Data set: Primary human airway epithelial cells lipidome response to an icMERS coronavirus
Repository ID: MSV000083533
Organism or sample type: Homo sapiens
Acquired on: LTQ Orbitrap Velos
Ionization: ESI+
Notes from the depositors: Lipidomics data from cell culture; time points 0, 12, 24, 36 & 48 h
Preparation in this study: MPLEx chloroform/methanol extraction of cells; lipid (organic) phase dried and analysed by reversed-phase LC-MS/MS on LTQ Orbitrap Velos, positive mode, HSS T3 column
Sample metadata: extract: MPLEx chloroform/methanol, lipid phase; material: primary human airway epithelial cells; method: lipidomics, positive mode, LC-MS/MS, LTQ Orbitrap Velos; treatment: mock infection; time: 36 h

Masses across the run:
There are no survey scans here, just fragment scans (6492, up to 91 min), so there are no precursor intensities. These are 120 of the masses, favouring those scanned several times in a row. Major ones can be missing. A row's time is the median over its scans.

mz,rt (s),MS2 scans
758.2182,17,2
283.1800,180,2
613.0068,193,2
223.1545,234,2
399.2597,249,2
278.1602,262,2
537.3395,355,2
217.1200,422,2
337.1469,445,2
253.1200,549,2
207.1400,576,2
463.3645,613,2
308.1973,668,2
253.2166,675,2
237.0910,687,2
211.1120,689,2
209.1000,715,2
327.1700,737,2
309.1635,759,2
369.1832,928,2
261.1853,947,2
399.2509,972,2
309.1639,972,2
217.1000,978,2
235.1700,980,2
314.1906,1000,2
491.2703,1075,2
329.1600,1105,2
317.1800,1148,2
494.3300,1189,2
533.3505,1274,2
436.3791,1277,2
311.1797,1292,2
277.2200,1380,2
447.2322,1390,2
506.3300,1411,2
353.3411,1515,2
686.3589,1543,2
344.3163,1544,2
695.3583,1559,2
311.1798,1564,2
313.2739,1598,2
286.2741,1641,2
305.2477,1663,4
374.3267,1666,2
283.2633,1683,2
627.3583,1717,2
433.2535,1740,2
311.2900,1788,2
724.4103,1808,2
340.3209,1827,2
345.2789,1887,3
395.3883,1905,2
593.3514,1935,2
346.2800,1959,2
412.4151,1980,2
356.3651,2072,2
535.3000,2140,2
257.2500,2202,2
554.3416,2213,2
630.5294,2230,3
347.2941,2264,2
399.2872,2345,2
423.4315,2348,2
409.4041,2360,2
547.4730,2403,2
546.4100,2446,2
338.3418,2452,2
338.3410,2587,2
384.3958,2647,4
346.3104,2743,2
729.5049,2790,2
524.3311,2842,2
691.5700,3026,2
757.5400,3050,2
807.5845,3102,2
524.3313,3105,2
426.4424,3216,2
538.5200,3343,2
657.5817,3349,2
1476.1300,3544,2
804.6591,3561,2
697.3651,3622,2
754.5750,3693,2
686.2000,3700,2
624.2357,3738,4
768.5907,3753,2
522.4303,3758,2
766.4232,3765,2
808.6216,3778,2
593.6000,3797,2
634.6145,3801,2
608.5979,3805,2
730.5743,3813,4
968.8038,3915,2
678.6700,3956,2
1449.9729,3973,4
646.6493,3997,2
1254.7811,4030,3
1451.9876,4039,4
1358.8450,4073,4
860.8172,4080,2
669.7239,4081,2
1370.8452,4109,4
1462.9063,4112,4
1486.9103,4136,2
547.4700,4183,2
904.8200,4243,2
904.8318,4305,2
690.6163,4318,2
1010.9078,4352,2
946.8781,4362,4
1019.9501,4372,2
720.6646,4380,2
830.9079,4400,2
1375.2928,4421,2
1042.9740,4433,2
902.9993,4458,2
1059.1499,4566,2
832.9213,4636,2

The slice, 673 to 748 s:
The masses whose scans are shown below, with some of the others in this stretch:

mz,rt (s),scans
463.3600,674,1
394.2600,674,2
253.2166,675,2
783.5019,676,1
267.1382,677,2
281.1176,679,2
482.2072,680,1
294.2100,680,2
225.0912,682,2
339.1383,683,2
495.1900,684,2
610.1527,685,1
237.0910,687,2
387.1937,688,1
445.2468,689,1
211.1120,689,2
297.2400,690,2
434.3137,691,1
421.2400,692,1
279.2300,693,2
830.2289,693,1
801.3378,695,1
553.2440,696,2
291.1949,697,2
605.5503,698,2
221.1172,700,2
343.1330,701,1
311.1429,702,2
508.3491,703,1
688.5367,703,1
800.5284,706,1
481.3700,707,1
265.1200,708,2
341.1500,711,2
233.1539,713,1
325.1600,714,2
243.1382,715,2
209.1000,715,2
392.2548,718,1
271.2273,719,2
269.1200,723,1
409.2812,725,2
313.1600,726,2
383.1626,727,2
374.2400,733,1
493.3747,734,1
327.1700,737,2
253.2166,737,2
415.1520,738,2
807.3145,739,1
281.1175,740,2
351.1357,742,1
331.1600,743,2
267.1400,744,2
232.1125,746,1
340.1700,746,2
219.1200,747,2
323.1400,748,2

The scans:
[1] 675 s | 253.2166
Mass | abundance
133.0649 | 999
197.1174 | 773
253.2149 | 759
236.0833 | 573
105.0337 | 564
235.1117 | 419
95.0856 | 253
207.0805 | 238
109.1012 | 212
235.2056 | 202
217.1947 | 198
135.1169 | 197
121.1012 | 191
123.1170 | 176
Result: Precursor loses H2O to 235.2056, 2 H2O to 217.1947. Small ions: 135.1169 C10H15+, 123.1170 C9H15+, 121.1012 C9H13+, 109.1012 C8H13+, 95.0856 C7H11+. No formula scored well. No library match.

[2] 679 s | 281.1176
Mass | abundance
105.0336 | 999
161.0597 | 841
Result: Composition C18H17O3+; not identified further.
Fragment ions:
  105.0336 C7H5O+
  161.0597 C10H9O2+

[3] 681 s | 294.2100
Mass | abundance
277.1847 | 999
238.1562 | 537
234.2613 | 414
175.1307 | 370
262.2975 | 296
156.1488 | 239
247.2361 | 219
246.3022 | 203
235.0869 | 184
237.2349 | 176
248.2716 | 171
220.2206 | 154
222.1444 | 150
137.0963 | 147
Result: Precursor loses NH3 to 277.1847. No formula scored well. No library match.

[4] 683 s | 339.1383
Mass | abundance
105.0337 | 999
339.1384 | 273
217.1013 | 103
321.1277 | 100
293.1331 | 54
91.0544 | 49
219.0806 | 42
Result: Ion formula probably C24H19O2+.
Fragment ions:
  91.0544 C7H7+
  105.0337 C7H5O+
  217.1013 C17H13+
  219.0806 C16H11O+
  293.1331 C23H17+ (loss of CH2O2)
  321.1277 C24H17O+ (loss of H2O)
  339.1384 precursor

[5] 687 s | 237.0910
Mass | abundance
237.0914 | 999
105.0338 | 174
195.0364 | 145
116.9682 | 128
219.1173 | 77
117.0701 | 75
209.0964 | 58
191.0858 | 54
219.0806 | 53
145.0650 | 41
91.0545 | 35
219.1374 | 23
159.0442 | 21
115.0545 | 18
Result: Composition C16H13O2+; not identified further.
Fragment ions:
  91.0545 C7H7+
  105.0338 C7H5O+
  115.0545 C9H7+
  117.0701 C9H9+
  145.0650 C10H9O+ (loss of C6H4O)
  159.0442 C10H7O2+ (loss of C6H6)
  191.0858 C15H11+ (loss of CH2O2)
  209.0964 C15H13O+ (loss of CO)
  219.0806 C16H11O+ (loss of H2O)
  237.0914 precursor

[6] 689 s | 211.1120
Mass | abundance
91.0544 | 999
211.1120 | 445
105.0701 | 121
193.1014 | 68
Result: Ion C15H15O+, likely [M+H]+ of C15H14O; structure open. Likely class: Linear 1,3-diarylpropanoids.
Fragment ions:
  91.0544 C7H7+
  105.0701 C8H9+
  193.1014 C15H13+ (loss of H2O)
  211.1120 precursor

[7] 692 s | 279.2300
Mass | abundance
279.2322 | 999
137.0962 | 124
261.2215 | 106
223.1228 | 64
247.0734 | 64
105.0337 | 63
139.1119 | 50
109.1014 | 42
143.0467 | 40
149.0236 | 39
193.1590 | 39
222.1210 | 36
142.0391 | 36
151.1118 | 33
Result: Composition C18H31O2+; not identified further.
Fragment ions:
  105.0337 C7H5O+
  109.1014 C8H13+
  137.0962 C9H13O+
  139.1119 C9H15O+
  151.1118 C10H15O+
  193.1590 C13H21O+ (loss of C5H10O)
  261.2215 C18H29O+ (loss of H2O)
  279.2322 precursor

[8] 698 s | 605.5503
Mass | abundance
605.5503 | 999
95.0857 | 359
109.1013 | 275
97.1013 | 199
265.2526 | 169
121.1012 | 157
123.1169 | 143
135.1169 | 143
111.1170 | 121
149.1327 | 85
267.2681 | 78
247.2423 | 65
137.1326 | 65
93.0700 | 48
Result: Composition C39H73O4+; not identified further. Likely class: Glycerolipids.
Fragment ions:
  93.0700 C7H9+
  95.0857 C7H11+
  97.1013 C7H13+
  109.1013 C8H13+
  111.1170 C8H15+
  121.1012 C9H13+
  123.1169 C9H15+
  135.1169 C10H15+
  137.1326 C10H17+
  149.1327 C11H17+
  247.2423 C18H31+
  265.2526 C18H33O+
  267.2681 C18H35O+
  605.5503 precursor

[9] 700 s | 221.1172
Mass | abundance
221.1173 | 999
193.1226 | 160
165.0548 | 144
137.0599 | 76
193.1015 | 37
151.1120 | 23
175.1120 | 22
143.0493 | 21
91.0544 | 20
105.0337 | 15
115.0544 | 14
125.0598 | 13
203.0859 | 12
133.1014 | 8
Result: Composition C13H17O3+; not identified further.
Fragment ions:
  91.0544 C7H7+
  105.0337 C7H5O+
  115.0544 C9H7+
  125.0598 C7H9O2+ (loss of C6H8O)
  133.1014 C10H13+ (loss of C3H4O3)
  137.0599 C8H9O2+ (loss of C5H8O)
  143.0493 C10H7O+
  151.1120 C10H15O+ (loss of C3H2O2)
  165.0548 C9H9O3+ (loss of C4H8)
  175.1120 C12H15O+ (loss of CH2O2)
  193.1226 C12H17O2+ (loss of CO)
  221.1173 precursor

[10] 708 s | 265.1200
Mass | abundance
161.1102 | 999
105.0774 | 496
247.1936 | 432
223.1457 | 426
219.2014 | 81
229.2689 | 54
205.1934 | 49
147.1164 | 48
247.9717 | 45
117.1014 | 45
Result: Ion formula probably C16H18NaO2+. This ion alone may not settle the call. Some main peaks are unassigned, so the spectrum may be mixed.

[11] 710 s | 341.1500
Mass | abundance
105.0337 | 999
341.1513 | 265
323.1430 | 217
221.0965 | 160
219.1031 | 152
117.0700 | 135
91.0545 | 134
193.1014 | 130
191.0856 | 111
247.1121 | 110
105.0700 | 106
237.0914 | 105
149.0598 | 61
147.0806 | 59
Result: Small ions: 117.0700 C9H9+, 105.0700 C8H9+, 91.0545 C7H7+. No formula scored well. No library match.

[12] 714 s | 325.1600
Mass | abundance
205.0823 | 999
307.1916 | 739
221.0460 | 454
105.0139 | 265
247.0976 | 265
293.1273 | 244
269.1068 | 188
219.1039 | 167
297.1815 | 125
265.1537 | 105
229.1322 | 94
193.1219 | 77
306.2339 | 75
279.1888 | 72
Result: Composition C24H21O+; not identified further. This scan alone may not settle the call. Some main peaks are unassigned, so the spectrum may be mixed.

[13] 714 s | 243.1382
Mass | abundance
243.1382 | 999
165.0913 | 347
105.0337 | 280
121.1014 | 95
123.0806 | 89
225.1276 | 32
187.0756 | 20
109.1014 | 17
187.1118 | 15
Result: Composition C16H19O2+; not identified further.
Fragment ions:
  105.0337 C7H5O+
  109.1014 C8H13+
  121.1014 C9H13+
  123.0806 C8H11O+
  165.0913 C10H13O2+ (loss of C6H6)
  187.0756 C12H11O2+ (loss of C4H8)
  187.1118 C13H15O+ (loss of C3H4O)
  225.1276 C16H17O+ (loss of H2O)
  243.1382 precursor

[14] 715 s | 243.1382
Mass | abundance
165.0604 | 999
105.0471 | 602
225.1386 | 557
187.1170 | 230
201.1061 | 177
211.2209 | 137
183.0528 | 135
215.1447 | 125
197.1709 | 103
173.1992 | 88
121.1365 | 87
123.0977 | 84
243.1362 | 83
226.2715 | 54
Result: Composition C16H19O2+; not identified further. This scan alone may not settle the call. Some main peaks are unassigned, so the spectrum may be mixed.

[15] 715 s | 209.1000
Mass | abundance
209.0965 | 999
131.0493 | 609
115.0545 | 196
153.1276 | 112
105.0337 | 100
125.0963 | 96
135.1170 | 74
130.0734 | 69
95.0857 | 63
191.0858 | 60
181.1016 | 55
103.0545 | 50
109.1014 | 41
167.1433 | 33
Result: Small ions: 135.1170 C10H15+, 125.0963 C8H13O+, 109.1014 C8H13+, 103.0545 C8H7+, 95.0857 C7H11+. Ranked ion formulas (unconfirmed): C12H17OS+ 0.46. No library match.

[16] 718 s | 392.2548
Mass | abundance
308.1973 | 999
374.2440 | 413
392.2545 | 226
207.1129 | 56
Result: Ion C21H34N3O4+, likely [M+H]+ of C21H33N3O4; structure open. Likely class: Benzene and substituted derivatives.
Fragment ions:
  207.1129 C11H15N2O2+
  308.1973 C16H26N3O3+ (loss of C5H8O)
  374.2440 C21H32N3O3+ (loss of H2O)
  392.2545 precursor
Possible structures for C21H33N3O4 [M+H]+ (probability):
  0.04 CC(C)(C)C(=O)Nc1cc(NC(=O)C(C)(C)C)c(O)c(NC(=O)C(C)(C)C)c1 (in silico)
  0.04 CC(C)CC(=O)Nc1cc(NC(=O)CC(C)C)c(O)c(NC(=O)CC(C)C)c1 (in silico)
  0.03 CCCCC(=O)Nc1cc(NC(=O)CCCC)c(O)c(NC(=O)CCCC)c1 (in silico)
  0.89 something else

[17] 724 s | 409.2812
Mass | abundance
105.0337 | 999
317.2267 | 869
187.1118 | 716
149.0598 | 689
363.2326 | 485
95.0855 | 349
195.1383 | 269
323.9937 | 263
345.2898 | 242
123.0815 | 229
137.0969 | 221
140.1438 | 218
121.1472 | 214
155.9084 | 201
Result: Ion formula probably C21H37N4O4+. This ion alone may not settle the call.
Fragment ions:
  95.0855 C7H11+
  105.0337 C7H5O+
  123.0815 C8H11O+
  137.0969 C9H13O+
  140.1438 C9H18N+
  149.0598 C9H9O2+
  187.1118 C13H15O+
  195.1383 C12H19O2+

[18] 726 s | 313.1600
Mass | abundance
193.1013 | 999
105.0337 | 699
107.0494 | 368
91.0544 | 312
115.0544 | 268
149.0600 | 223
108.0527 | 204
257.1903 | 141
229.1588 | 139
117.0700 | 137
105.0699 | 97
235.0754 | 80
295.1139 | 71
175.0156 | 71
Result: Ion C23H21O+, likely [M+H]+ of C23H20O; structure open.
Fragment ions:
  91.0544 C7H7+
  105.0337 C7H5O+
  105.0699 C8H9+
  107.0494 C7H7O+
  115.0544 C9H7+
  117.0700 C9H9+
  193.1013 C15H13+

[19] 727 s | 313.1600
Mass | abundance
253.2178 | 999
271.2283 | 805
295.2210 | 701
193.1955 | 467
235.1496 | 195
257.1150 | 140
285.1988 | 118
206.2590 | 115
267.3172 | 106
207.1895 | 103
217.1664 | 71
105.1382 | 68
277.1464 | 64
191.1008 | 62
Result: Composition C23H21O+; not identified further. This scan alone may not settle the call. Some main peaks are unassigned, so the spectrum may be mixed.

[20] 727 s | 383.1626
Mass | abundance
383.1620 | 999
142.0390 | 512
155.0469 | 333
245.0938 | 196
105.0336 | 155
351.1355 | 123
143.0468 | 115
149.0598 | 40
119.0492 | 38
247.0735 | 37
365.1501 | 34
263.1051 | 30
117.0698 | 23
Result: Ion C24H24NaO3+, likely [M+Na]+ of C24H24O3; structure open.
Fragment ions:
  105.0336 C7H5O+
  117.0698 C9H9+
  119.0492 C8H7O+
  142.0390 C8H7NaO+•
  143.0468 C8H8NaO+
  149.0598 C9H9O2+
  155.0469 C9H8NaO+
  245.0938 C16H14NaO+
  247.0735 C15H12NaO2+
  263.1051 C16H16NaO2+
  351.1355 C23H20NaO2+ (loss of CH4O)
  365.1501 C24H22NaO2+ (loss of H2O)
  383.1620 precursor

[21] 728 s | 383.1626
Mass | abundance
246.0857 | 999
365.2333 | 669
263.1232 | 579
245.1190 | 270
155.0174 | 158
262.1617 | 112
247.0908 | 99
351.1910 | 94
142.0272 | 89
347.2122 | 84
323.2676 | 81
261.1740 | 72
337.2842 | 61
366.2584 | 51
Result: Composition C24H24NaO3+; not identified further. This scan alone may not settle the call. Some main peaks are unassigned, so the spectrum may be mixed.

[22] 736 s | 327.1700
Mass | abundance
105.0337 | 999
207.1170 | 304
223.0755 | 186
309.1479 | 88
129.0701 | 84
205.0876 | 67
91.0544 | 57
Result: Small ions: 129.0701 C10H9+, 91.0544 C7H7+. No formula scored well. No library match.

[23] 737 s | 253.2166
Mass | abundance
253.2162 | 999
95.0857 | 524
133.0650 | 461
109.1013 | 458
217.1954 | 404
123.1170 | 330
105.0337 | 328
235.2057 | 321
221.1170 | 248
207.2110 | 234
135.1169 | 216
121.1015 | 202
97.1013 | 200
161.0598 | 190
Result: Composition C16H29O2+; not identified further.
Fragment ions:
  95.0857 C7H11+
  97.1013 C7H13+
  109.1013 C8H13+
  121.1015 C9H13+
  123.1170 C9H15+
  135.1169 C10H15+
  207.2110 C15H27+ (loss of CH2O2)
  217.1954 C16H25+ (loss of 2 H2O)
  235.2057 C16H27O+ (loss of H2O)
  253.2162 precursor

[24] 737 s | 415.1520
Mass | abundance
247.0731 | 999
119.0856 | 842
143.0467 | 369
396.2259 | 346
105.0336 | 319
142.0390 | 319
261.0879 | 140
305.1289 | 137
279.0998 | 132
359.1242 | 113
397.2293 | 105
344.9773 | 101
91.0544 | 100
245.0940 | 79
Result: Ranked ion formulas (unconfirmed): C19H28O8P+ 0.58; C24H24NaO5+ 0.41. The first would be C19H27O8P as [M+H]+. If C19H28O8P+: peaks explained: 359.1242 C16H24O7P+, 305.1289 C17H22O3P+, 279.0998 C11H20O6P+, 261.0879 C11H18O5P+, 247.0731 C10H16O5P+, 245.0940 C11H18O4P+, 143.0467 C3H12O4P+, 119.0856 C9H11+, 105.0336 C7H5O+, 91.0544 C7H7+. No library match.

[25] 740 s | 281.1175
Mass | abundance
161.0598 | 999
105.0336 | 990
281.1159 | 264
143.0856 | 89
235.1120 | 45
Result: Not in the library, but it fragments like Dalosirvat (O=C(CCC(=O)c1ccc2c(c1)OCCO2)c1ccccc1) offset by -15.9949 = -O. Likely C18H16O3, observed as [M+H]+. Suggests one oxygen fewer (a deoxy form). The scaffold is a hypothesis.
Fragment ions:
  105.0336 C7H5O+
  161.0598 C10H9O2+
  235.1120 C17H15O+ (loss of CH2O2)
  281.1159 precursor

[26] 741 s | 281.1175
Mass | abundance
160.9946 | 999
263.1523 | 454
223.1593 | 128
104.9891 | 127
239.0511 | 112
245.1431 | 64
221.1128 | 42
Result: Composition C18H17O3+; not identified further. This scan alone may not settle the call. Some main peaks are unassigned, so the spectrum may be mixed.

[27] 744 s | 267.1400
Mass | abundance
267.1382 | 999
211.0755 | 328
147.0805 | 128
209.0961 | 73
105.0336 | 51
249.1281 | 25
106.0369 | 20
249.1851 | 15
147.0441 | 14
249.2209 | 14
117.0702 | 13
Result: Ion formula probably C18H19O2+.
Fragment ions:
  105.0336 C7H5O+
  117.0702 C9H9+
  147.0441 C9H7O2+
  147.0805 C10H11O+
  209.0961 C15H13O+ (loss of C3H6O)
  211.0755 C14H11O2+ (loss of C4H8)
  249.1281 C18H17O+ (loss of H2O)
  267.1382 precursor

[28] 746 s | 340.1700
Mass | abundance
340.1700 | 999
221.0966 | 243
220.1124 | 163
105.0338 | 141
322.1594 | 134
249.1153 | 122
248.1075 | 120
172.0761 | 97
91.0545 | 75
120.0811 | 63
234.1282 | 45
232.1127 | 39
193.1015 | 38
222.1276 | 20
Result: Composition C24H22NO+; not identified further.
Fragment ions:
  91.0545 C7H7+
  105.0338 C7H5O+
  120.0811 C8H10N+
  172.0761 C11H10NO+
  193.1015 C15H13+
  220.1124 C16H14N+
  221.0966 C16H13O+
  222.1276 C16H16N+
  232.1127 C17H14N+
  234.1282 C17H16N+
  248.1075 C17H14NO+ (loss of C7H8)
  249.1153 C17H15NO+•
  322.1594 C24H20N+ (loss of H2O)
  340.1700 precursor

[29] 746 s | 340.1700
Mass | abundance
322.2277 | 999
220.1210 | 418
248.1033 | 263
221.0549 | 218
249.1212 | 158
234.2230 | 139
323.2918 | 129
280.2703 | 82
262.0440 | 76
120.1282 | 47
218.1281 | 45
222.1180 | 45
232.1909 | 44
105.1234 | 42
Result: Composition C24H22NO+; not identified further. This scan alone may not settle the call.

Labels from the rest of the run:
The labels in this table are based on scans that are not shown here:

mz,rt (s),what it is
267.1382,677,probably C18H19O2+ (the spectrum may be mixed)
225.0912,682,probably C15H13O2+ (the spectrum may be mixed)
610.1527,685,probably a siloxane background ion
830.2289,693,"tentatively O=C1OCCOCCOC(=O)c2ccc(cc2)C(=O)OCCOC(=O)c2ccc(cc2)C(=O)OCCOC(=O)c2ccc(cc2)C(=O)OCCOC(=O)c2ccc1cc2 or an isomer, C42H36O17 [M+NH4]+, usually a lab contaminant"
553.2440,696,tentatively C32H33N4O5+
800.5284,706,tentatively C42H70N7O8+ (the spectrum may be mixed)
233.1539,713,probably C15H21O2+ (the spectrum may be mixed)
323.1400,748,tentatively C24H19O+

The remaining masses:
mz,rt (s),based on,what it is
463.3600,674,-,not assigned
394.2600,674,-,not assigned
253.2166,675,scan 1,not assigned
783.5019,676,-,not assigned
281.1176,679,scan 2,C18H17O3+
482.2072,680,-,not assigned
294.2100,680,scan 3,not assigned
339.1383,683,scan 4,tentatively C24H19O2+
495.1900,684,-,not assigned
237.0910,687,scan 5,C16H13O2+
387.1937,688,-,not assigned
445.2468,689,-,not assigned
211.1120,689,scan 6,probably C15H14O [M+H]+
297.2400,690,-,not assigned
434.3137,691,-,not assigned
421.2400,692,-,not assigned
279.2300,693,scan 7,C18H31O2+
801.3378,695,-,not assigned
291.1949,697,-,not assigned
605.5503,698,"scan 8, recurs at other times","C39H73O4+ (perhaps background, or a peak's tail)"
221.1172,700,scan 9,C13H17O3+
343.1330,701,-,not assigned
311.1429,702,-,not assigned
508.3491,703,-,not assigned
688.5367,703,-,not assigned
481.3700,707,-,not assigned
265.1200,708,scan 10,tentatively C16H18NaO2+ (the spectrum may be mixed)
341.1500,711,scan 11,not assigned
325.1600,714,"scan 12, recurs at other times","probably C24H21O+ (the spectrum may be mixed) (perhaps background, or a peak's tail)"
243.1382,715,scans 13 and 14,C16H19O2+
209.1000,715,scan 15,not assigned
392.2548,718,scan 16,probably C21H33N3O4 [M+H]+
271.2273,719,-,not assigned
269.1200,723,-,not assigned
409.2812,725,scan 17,tentatively C21H37N4O4+
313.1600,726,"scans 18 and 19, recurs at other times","probably C23H20O [M+H]+ (perhaps background, or a peak's tail)"
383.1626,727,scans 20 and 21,probably C24H24O3 [M+Na]+
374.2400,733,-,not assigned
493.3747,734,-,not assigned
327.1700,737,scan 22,not assigned
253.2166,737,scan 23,C16H29O2+
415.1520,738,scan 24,not assigned
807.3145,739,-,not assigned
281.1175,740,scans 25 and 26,probably C18H16O3 [M+H]+
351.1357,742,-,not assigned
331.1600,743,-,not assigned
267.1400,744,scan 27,tentatively C18H19O2+
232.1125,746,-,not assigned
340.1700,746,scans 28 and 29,C24H22NO+
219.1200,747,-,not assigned